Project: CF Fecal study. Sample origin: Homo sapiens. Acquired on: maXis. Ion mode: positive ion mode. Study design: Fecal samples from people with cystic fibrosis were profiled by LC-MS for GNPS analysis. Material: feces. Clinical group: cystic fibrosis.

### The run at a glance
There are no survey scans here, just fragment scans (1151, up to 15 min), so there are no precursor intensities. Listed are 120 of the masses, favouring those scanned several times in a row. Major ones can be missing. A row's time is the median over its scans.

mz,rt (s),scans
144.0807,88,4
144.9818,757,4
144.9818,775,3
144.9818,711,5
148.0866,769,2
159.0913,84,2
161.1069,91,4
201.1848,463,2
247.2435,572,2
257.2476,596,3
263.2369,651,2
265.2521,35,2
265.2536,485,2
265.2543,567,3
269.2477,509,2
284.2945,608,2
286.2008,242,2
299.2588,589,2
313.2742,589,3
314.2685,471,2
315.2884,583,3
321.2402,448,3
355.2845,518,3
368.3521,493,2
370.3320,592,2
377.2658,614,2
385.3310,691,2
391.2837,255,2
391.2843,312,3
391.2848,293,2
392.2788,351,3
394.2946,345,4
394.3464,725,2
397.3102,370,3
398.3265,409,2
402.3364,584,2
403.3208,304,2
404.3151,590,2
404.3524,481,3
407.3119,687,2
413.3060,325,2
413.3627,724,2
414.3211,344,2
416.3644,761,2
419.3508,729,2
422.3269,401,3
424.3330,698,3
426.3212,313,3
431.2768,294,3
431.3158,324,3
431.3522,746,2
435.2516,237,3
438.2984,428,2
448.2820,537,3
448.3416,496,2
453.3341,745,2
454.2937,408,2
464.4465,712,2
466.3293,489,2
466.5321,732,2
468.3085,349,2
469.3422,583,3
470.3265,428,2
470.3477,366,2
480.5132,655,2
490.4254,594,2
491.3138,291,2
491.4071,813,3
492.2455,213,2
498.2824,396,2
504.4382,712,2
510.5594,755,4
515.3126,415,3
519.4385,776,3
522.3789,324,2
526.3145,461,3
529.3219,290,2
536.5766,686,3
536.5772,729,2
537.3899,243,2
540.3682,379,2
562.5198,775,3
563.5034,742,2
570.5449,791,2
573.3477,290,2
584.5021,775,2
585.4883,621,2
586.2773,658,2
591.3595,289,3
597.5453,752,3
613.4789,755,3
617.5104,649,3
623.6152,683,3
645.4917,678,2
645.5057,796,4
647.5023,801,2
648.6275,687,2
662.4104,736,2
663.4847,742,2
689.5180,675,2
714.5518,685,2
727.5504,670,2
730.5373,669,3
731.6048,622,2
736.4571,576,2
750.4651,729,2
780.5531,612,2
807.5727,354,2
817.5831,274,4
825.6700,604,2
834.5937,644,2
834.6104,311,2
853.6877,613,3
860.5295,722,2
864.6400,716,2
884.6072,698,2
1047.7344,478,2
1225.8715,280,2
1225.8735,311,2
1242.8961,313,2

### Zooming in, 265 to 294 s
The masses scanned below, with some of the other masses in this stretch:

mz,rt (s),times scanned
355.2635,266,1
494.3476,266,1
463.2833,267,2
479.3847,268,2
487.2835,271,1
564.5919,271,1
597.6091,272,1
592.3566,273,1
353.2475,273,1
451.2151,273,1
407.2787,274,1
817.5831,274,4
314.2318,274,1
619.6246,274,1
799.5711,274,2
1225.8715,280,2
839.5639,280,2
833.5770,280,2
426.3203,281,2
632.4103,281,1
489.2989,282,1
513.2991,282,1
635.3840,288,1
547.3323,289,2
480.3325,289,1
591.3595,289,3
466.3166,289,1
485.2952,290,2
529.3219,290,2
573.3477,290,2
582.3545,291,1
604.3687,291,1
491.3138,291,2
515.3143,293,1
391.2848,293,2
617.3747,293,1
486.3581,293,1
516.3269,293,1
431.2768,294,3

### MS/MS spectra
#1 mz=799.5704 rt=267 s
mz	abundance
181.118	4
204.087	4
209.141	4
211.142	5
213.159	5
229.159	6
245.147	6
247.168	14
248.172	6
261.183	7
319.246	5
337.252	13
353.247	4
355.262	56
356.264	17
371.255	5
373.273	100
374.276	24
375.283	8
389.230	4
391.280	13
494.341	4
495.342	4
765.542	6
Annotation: Tentative composition C48H79O9+. Another ion of the same compound would help confirm this.
Peak assignments: 373.273 = C24H37O3+; 355.262 = C24H35O2+; 337.252 = C24H33O+; 319.246 = C17H35O5+; 261.183 = C17H25O2+; 247.168 = C16H23O2+; 229.159 = C16H21O+

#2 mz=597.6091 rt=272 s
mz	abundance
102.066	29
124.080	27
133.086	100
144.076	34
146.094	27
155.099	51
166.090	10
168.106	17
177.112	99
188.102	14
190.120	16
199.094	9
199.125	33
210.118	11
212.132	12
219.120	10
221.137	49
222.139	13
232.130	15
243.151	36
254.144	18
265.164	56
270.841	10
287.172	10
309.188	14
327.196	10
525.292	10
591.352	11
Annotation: Low-mass fragments fit 144.076 C5H10N3O2+, 133.086 C6H13O3+. Often a marker: 133.086 (polyethylene glycol unit); isomers are possible. Formula: undetermined. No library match.

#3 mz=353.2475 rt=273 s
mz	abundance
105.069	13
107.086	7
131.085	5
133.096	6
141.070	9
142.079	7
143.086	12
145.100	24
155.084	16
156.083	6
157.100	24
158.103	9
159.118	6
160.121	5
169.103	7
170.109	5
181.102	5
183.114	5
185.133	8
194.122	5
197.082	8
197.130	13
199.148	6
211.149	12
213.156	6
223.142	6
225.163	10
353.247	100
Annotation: The ion is C24H33O2+. Another ion of the same compound would help confirm this.

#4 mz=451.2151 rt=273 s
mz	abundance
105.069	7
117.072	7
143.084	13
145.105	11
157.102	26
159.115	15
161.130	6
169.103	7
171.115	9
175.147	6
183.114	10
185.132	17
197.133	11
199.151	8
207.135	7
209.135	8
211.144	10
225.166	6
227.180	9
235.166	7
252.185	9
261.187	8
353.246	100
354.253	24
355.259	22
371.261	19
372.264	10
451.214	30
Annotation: Low-mass fragments fit 157.102 C12H13+, 105.069 C8H9+. Formula: undetermined. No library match.

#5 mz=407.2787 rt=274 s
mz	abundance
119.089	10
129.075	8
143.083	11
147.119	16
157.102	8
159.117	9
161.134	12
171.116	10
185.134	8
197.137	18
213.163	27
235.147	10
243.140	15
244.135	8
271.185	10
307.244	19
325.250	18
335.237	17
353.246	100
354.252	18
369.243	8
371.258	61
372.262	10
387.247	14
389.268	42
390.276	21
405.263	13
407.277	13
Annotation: Tentatively 3-alpha-7-beta-12-keto, CC(CCC(=O)O)C1CCC2C3C(O)CC4CC(O)CCC4(C)C3CC(=O)C12C (C24H38O5, [M+H]+). Likely class: Steroids and steroid derivatives.
Peak assignments: 407.277 = C24H39O5+ (precursor); 390.276 = C24H38O4+•; 389.268 = C24H37O4+ (H2O lost); 371.258 = C24H35O3+ (2 H2O lost); 353.246 = C24H33O2+ (3 H2O lost); 335.237 = C24H31O+; 325.250 = C23H33O+; 213.163 = C16H21+ (C8H18O5 lost); 171.116 = C13H15+; 159.117 = C12H15+
Possible structures for C24H38O5 [M+H]+ (probability): 3-alpha-7-beta-12-keto, CC(CCC(=O)O)C1CCC2C3C(O)CC4CC(O)CCC4(C)C3CC(=O)C12C 55%; 3alpha,12beta-Dihydroxy-11-oxo-5beta-cholan-24-oic Acid, CC(CCC(=O)O)C1CCC2C3CCC4CC(O)CCC4(C)C3C(=O)C(O)C12C 5%; CC(CCC(=O)O)C1CC(=O)C2C3CCC4CC(O)CCC4(C)C3CC(O)C12C 4%; not listed 36%

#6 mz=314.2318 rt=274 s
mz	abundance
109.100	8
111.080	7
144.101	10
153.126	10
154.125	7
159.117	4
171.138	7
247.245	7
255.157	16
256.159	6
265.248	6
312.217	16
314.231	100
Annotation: Tentative composition C17H32NO4+.

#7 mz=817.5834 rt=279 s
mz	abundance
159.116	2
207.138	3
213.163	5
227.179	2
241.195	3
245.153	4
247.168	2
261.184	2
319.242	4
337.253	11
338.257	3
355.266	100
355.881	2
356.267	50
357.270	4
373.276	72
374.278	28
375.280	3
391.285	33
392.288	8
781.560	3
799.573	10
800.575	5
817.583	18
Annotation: The ion is C48H81O10+.

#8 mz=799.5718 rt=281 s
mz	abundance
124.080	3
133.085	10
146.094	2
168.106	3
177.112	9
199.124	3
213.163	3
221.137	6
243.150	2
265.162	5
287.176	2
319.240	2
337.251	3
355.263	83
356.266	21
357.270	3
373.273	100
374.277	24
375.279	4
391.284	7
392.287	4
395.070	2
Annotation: The ion is C48H79O9+. Another ion of the same compound would help confirm this.
Peak assignments: 391.284 = C24H39O4+; 373.273 = C24H37O3+; 355.263 = C24H35O2+

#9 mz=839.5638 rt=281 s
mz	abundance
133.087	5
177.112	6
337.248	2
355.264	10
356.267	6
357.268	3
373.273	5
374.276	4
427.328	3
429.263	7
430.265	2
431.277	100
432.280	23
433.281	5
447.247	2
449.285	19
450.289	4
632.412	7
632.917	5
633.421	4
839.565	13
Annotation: The ion is C48H80NaO10+.
Peak assignments: 839.565 = C48H80NaO10+ (precursor); 429.263 = C26H37O5+; 373.273 = C24H37O3+; 355.264 = C24H35O2+

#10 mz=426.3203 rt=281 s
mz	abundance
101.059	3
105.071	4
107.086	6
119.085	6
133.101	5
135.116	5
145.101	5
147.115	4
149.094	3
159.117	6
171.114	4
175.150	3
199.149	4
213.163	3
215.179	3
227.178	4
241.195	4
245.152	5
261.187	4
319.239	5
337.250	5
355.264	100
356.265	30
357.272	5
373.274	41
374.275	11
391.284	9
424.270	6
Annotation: cholic acid, CC(CCC(=O)O)C1CCC2C3C(O)CC4CC(O)CCC4(C)C3CC(O)C12C or a close isomer (C24H40O5, [M+NH4]+).
Peak assignments: 391.284 = C24H39O4+ (H2O + NH3 lost); 373.274 = C24H37O3+ (2 H2O + NH3 lost); 355.264 = C24H35O2+; 337.250 = C24H33O+; 199.149 = C15H19+; 159.117 = C12H15+; 145.101 = C11H13+; 135.116 = C10H15+; 133.101 = C10H13+; 119.085 = C9H11+; 107.086 = C8H11+
Possible structures for C24H40O5 [M+NH4]+ (probability): cholic acid, CC(CCC(=O)O)C1CCC2C3C(O)CC4CC(O)CCC4(C)C3CC(O)C12C 44%; Muricholic acid, CC(CCC(=O)O)C1CCC2C3C(O)C(O)C4CC(O)CCC4(C)C3CCC12C 10%; CC(CCC(=O)O)C1C(O)CC2C3C(O)CC4CCCCC4(C)C3CC(O)C21C 7%; CC(CCC(=O)O)C1CC(O)C2C3CCC4CC(O)CCC4(C)C3C(O)CC12C 5%; 1,3,12-Trihydroxycholan-24-oic acid, CC(CCC(=O)O)C1CCC2C3CCC4CC(O)CC(O)C4(C)C3CC(O)C12C 4%; not listed 30%

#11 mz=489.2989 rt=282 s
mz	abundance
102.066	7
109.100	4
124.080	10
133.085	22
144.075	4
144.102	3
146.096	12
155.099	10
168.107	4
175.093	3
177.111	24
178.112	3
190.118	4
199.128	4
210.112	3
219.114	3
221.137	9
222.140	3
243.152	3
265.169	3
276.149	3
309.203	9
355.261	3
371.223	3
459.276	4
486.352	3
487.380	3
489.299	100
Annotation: Low-mass fragments fit 146.096 C10H12N+. Formula: undetermined. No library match.

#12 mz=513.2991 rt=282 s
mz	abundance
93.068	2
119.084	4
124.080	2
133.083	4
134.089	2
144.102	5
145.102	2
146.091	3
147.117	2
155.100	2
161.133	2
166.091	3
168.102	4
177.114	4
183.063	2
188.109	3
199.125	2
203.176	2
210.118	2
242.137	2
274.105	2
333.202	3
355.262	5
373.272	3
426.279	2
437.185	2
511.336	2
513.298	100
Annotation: Low-mass fragments fit 168.102 C9H14NO2+, 161.133 C12H17+, 147.117 C11H15+, 146.091 C5H12N3O2+, 145.102 C11H13+, 144.102 C7H14NO2+. Formula: undetermined. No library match.

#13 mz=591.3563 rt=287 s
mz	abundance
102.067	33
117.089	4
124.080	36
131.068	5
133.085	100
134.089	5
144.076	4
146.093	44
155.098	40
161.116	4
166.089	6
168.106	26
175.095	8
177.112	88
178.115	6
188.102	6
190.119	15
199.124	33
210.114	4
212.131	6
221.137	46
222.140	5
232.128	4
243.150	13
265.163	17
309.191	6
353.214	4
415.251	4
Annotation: Tentatively HO-PEG13-OH, OCCOCCOCCOCCOCCOCCOCCOCCOCCOCCOCCOCCOCCO (C26H54O14, [M+H]+).
Peak assignments: 415.251 = C18H39O10+ (C8H16O4 lost); 309.191 = C14H29O7+; 265.163 = C12H25O6+; 221.137 = C10H21O5+; 177.112 = C8H17O4+; 133.085 = C6H13O3+
Possible structures for C26H54O14 [M+H]+ (probability): HO-PEG13-OH, OCCOCCOCCOCCOCCOCCOCCOCCOCCOCCOCCOCCOCCO 59%; not listed 41%

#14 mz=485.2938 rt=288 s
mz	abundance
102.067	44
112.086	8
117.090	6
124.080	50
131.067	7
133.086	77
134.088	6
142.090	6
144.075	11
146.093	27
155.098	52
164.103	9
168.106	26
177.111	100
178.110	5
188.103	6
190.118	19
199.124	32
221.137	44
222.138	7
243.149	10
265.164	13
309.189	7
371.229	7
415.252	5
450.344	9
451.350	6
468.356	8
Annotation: Tentative composition C22H45O11+. Another ion of the same compound would help confirm this.
Peak assignments: 415.252 = C18H39O10+ (C4H6O lost); 309.189 = C14H29O7+ (C8H16O4 lost); 265.164 = C12H25O6+; 221.137 = C10H21O5+; 177.111 = C8H17O4+; 133.086 = C6H13O3+; 117.090 = C6H13O2+

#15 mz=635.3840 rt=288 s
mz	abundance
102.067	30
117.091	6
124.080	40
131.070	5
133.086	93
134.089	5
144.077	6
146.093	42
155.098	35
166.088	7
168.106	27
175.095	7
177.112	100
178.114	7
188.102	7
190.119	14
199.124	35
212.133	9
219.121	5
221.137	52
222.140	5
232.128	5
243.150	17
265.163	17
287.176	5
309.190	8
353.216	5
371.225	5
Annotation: Likely HO-PEG14-OH, OCCOCCOCCOCCOCCOCCOCCOCCOCCOCCOCCOCCOCCOCCO (C28H58O15, [M+H]+).
Peak assignments: 371.225 = C16H35O9+ (*OCCOCCOCCOCCOCCOCCOCCOCCO); 353.216 = C16H33O8+ (*CCOCCOCCOCCOCCOCCOCCOCCO); 309.190 = C14H29O7+ (*CCOCCOCCOCCOCCOCCOCCO); 265.163 = C12H25O6+ (*CCOCCOCCOCCOCCOCCO); 221.137 = C10H21O5+ (*CCOCCOCCOCCOCCO); 219.121 = C10H19O5+; 177.112 = C8H17O4+ (*CCOCCOCCOCCO); 175.095 = C8H15O4+; 133.086 = C6H13O3+ (*CCOCCOCCO); 131.070 = C6H11O3+; 117.091 = C6H13O2+
Possible structures for C28H58O15 [M+H]+ (probability): HO-PEG14-OH, OCCOCCOCCOCCOCCOCCOCCOCCOCCOCCOCCOCCOCCOCCO 75%; not listed 25%

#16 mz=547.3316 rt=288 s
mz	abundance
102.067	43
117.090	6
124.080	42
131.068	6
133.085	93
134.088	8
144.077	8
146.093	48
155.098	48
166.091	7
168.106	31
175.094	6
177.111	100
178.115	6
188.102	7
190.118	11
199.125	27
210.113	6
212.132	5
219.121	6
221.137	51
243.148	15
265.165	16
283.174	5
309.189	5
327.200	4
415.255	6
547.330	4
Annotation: Likely dodecaethylene glycol, OCCOCCOCCOCCOCCOCCOCCOCCOCCOCCOCCOCCO (C24H50O13, [M+H]+). A better scan would help confirm this.
Peak assignments: 547.330 = C24H51O13+ (precursor); 415.255 = C18H39O10+ (*OCCOCCOCCOCCOCCOCCOCCOCCOCCO); 327.200 = C14H31O8+ (*OCCOCCOCCOCCOCCOCCOCCO); 309.189 = C14H29O7+ (*CCOCCOCCOCCOCCOCCOCCO); 283.174 = C12H27O7+ (*OCCOCCOCCOCCOCCOCCO); 265.165 = C12H25O6+ (*CCOCCOCCOCCOCCOCCO); 177.111 = C8H17O4+ (*CCOCCOCCOCCO); 133.085 = C6H13O3+ (*CCOCCOCCO)
Possible structures for C24H50O13 [M+H]+ (probability): dodecaethylene glycol, OCCOCCOCCOCCOCCOCCOCCOCCOCCOCCOCCOCCO 76%; OCCOCCOCCOCCOCCOCCCCOCCOCCOCCOCCOCCOO 7%; not listed 17%

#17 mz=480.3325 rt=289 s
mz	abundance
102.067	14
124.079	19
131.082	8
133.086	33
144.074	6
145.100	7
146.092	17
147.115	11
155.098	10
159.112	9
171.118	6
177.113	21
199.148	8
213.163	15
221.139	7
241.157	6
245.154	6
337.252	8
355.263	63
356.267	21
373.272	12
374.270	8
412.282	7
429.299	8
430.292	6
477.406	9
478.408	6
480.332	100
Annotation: Ion C27H46NO6+, likely [M+H]+ of C27H45NO6; structure open.
Peak assignments: 480.332 = C27H46NO6+ (precursor); 430.292 = C26H40NO4+; 412.282 = C26H38NO3+; 374.270 = C23H36NO3+ (C4H10O3 lost); 373.272 = C24H37O3+ (C3H9NO3 lost); 355.263 = C24H35O2+; 337.252 = C24H33O+; 245.154 = C16H21O2+; 213.163 = C16H21+; 199.148 = C15H19+; 145.100 = C11H13+
Possible structures for C27H45NO6 [M+H]+ (probability): CNCC(=O)OC1CCC2(C)C(C1)CC(O)C1C2CC(O)C2(C)C(C(C)CCC(=O)O)CCC12 34%; CCNC(=O)OC1CCC2(C)C(C1)CC(O)C1C2CC(O)C2(C)C(C(C)CCC(=O)O)CCC12 13%; CC(CCNC(=O)CCC(=O)O)C1CCC2C3C(O)CC4CC(O)CCC4(C)C3CC(O)C12C 6%; COC1CCC2(C)C(C1)CC(O)C1C2CC(O)C2(C)C(C(C)CCC(=O)NCC(=O)O)CCC12 4%; not listed 43%

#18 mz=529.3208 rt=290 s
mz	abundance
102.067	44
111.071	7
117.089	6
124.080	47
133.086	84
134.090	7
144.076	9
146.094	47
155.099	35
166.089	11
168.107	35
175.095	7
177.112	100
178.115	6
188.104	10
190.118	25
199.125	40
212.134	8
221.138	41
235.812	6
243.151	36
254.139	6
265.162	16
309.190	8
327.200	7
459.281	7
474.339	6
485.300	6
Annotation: Comes out with scan 16, and together they fit one molecule, C24H50O13, as [M+H]+ there and [M+H-H2O]+ here. So this ion is probably C24H49O12+.
Peak assignments: 459.281 = C20H43O11+ (C4H6O lost); 327.200 = C14H31O8+; 309.190 = C14H29O7+; 221.138 = C10H21O5+; 177.112 = C8H17O4+; 175.095 = C8H15O4+; 133.086 = C6H13O3+

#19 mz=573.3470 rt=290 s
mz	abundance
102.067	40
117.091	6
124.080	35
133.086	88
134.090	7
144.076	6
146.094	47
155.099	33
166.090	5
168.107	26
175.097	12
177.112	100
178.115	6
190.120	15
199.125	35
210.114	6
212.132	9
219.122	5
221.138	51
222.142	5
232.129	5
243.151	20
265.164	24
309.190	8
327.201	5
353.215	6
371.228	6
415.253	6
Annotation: Comes out with scan 13, and the two masses fit one molecule, C26H54O14, as [M+H]+ there and [M+H-H2O]+ here. The ion is then C26H53O13+.
Peak assignments: 415.253 = C18H39O10+ (C8H14O3 lost); 371.228 = C16H35O9+; 353.215 = C16H33O8+; 327.201 = C14H31O8+; 309.190 = C14H29O7+; 265.164 = C12H25O6+; 221.138 = C10H21O5+; 219.122 = C10H19O5+; 177.112 = C8H17O4+; 175.097 = C8H15O4+; 133.086 = C6H13O3+; 117.091 = C6H13O2+

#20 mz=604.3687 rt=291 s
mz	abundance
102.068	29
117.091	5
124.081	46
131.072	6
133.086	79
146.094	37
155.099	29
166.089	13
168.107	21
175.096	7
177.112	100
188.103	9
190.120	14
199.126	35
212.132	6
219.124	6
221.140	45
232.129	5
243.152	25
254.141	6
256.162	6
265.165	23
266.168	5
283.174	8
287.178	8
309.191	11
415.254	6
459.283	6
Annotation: Low-mass fragments fit 133.086 C6H13O3+, 117.091 C6H13O2+. Often a marker: 133.086 (polyethylene glycol unit); isomers are possible. Formula: undetermined. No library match.

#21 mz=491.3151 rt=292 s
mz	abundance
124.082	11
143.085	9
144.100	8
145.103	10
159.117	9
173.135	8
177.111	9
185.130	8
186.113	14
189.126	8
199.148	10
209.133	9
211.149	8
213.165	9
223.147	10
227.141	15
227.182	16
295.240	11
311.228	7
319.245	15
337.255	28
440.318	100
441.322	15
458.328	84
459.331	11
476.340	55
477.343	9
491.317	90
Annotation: Low-mass fragments fit 159.117 C12H15+, 143.085 C11H11+. Formula: undetermined. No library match.

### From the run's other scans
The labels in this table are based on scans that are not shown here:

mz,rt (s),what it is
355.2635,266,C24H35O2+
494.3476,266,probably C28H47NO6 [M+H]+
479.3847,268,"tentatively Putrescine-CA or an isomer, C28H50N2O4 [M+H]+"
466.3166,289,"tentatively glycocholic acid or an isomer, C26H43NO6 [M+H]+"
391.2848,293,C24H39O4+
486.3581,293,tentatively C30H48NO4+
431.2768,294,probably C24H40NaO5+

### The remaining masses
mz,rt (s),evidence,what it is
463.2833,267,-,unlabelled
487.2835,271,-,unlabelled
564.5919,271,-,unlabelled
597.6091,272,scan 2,unlabelled
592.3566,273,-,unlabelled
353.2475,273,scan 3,probably C24H33O2+
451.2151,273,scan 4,unlabelled
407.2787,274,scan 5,"tentatively 3-alpha-7-beta-12-keto, C24H38O5 [M+H]+"
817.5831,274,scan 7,probably C48H81O10+
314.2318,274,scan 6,tentatively C17H32NO4+
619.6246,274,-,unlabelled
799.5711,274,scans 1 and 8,tentatively C48H79O9+
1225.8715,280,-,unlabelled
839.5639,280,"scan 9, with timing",probably [2M+Na]+ of the molecule that gives 426.3203 (cholic acid or an isomer)
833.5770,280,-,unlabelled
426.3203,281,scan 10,"cholic acid or an isomer, C24H40O5 [M+NH4]+"
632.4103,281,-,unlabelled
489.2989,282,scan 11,unlabelled
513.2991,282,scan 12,unlabelled
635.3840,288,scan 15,"likely HO-PEG14-OH, C28H58O15 [M+H]+, usually a lab contaminant"
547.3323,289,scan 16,"likely dodecaethylene glycol, C24H50O13 [M+H]+, usually a lab contaminant"
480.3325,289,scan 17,probably C27H45NO6 [M+H]+
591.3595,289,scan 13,"tentatively HO-PEG13-OH, C26H54O14 [M+H]+, usually a lab contaminant"
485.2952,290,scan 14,tentatively C22H45O11+
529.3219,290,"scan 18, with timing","probably [M+H-H2O]+ of the molecule that gives 547.3323 (likely dodecaethylene glycol), usually a lab contaminant"
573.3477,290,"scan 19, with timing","probably [M+H-H2O]+ of the molecule that gives 591.3595 (tentatively HO-PEG13-OH), usually a lab contaminant"
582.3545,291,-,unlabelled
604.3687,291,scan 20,unlabelled
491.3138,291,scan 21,unlabelled
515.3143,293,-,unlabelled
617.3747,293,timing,"probably [M+H-H2O]+ of the molecule that gives 635.3840 (likely HO-PEG14-OH), usually a lab contaminant"
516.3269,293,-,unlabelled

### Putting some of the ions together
- At 281 s, 2 masses probably come from one molecule, cholic acid or an isomer (C24H40O5): 426.3203 [M+NH4]+ and 839.5639 [2M+Na]+.
- At 288 s, 2 masses probably come from one molecule, likely HO-PEG14-OH (C28H58O15), usually a lab contaminant: 635.3840 [M+H]+ and 617.3747 [M+H-H2O]+.
- At 289 s, 2 masses probably come from one molecule, likely dodecaethylene glycol (C24H50O13), usually a lab contaminant: 547.3323 [M+H]+ and 529.3219 [M+H-H2O]+.
- At 289 s, 2 masses probably come from one molecule, tentatively HO-PEG13-OH (C26H54O14), usually a lab contaminant: 591.3595 [M+H]+ and 573.3477 [M+H-H2O]+.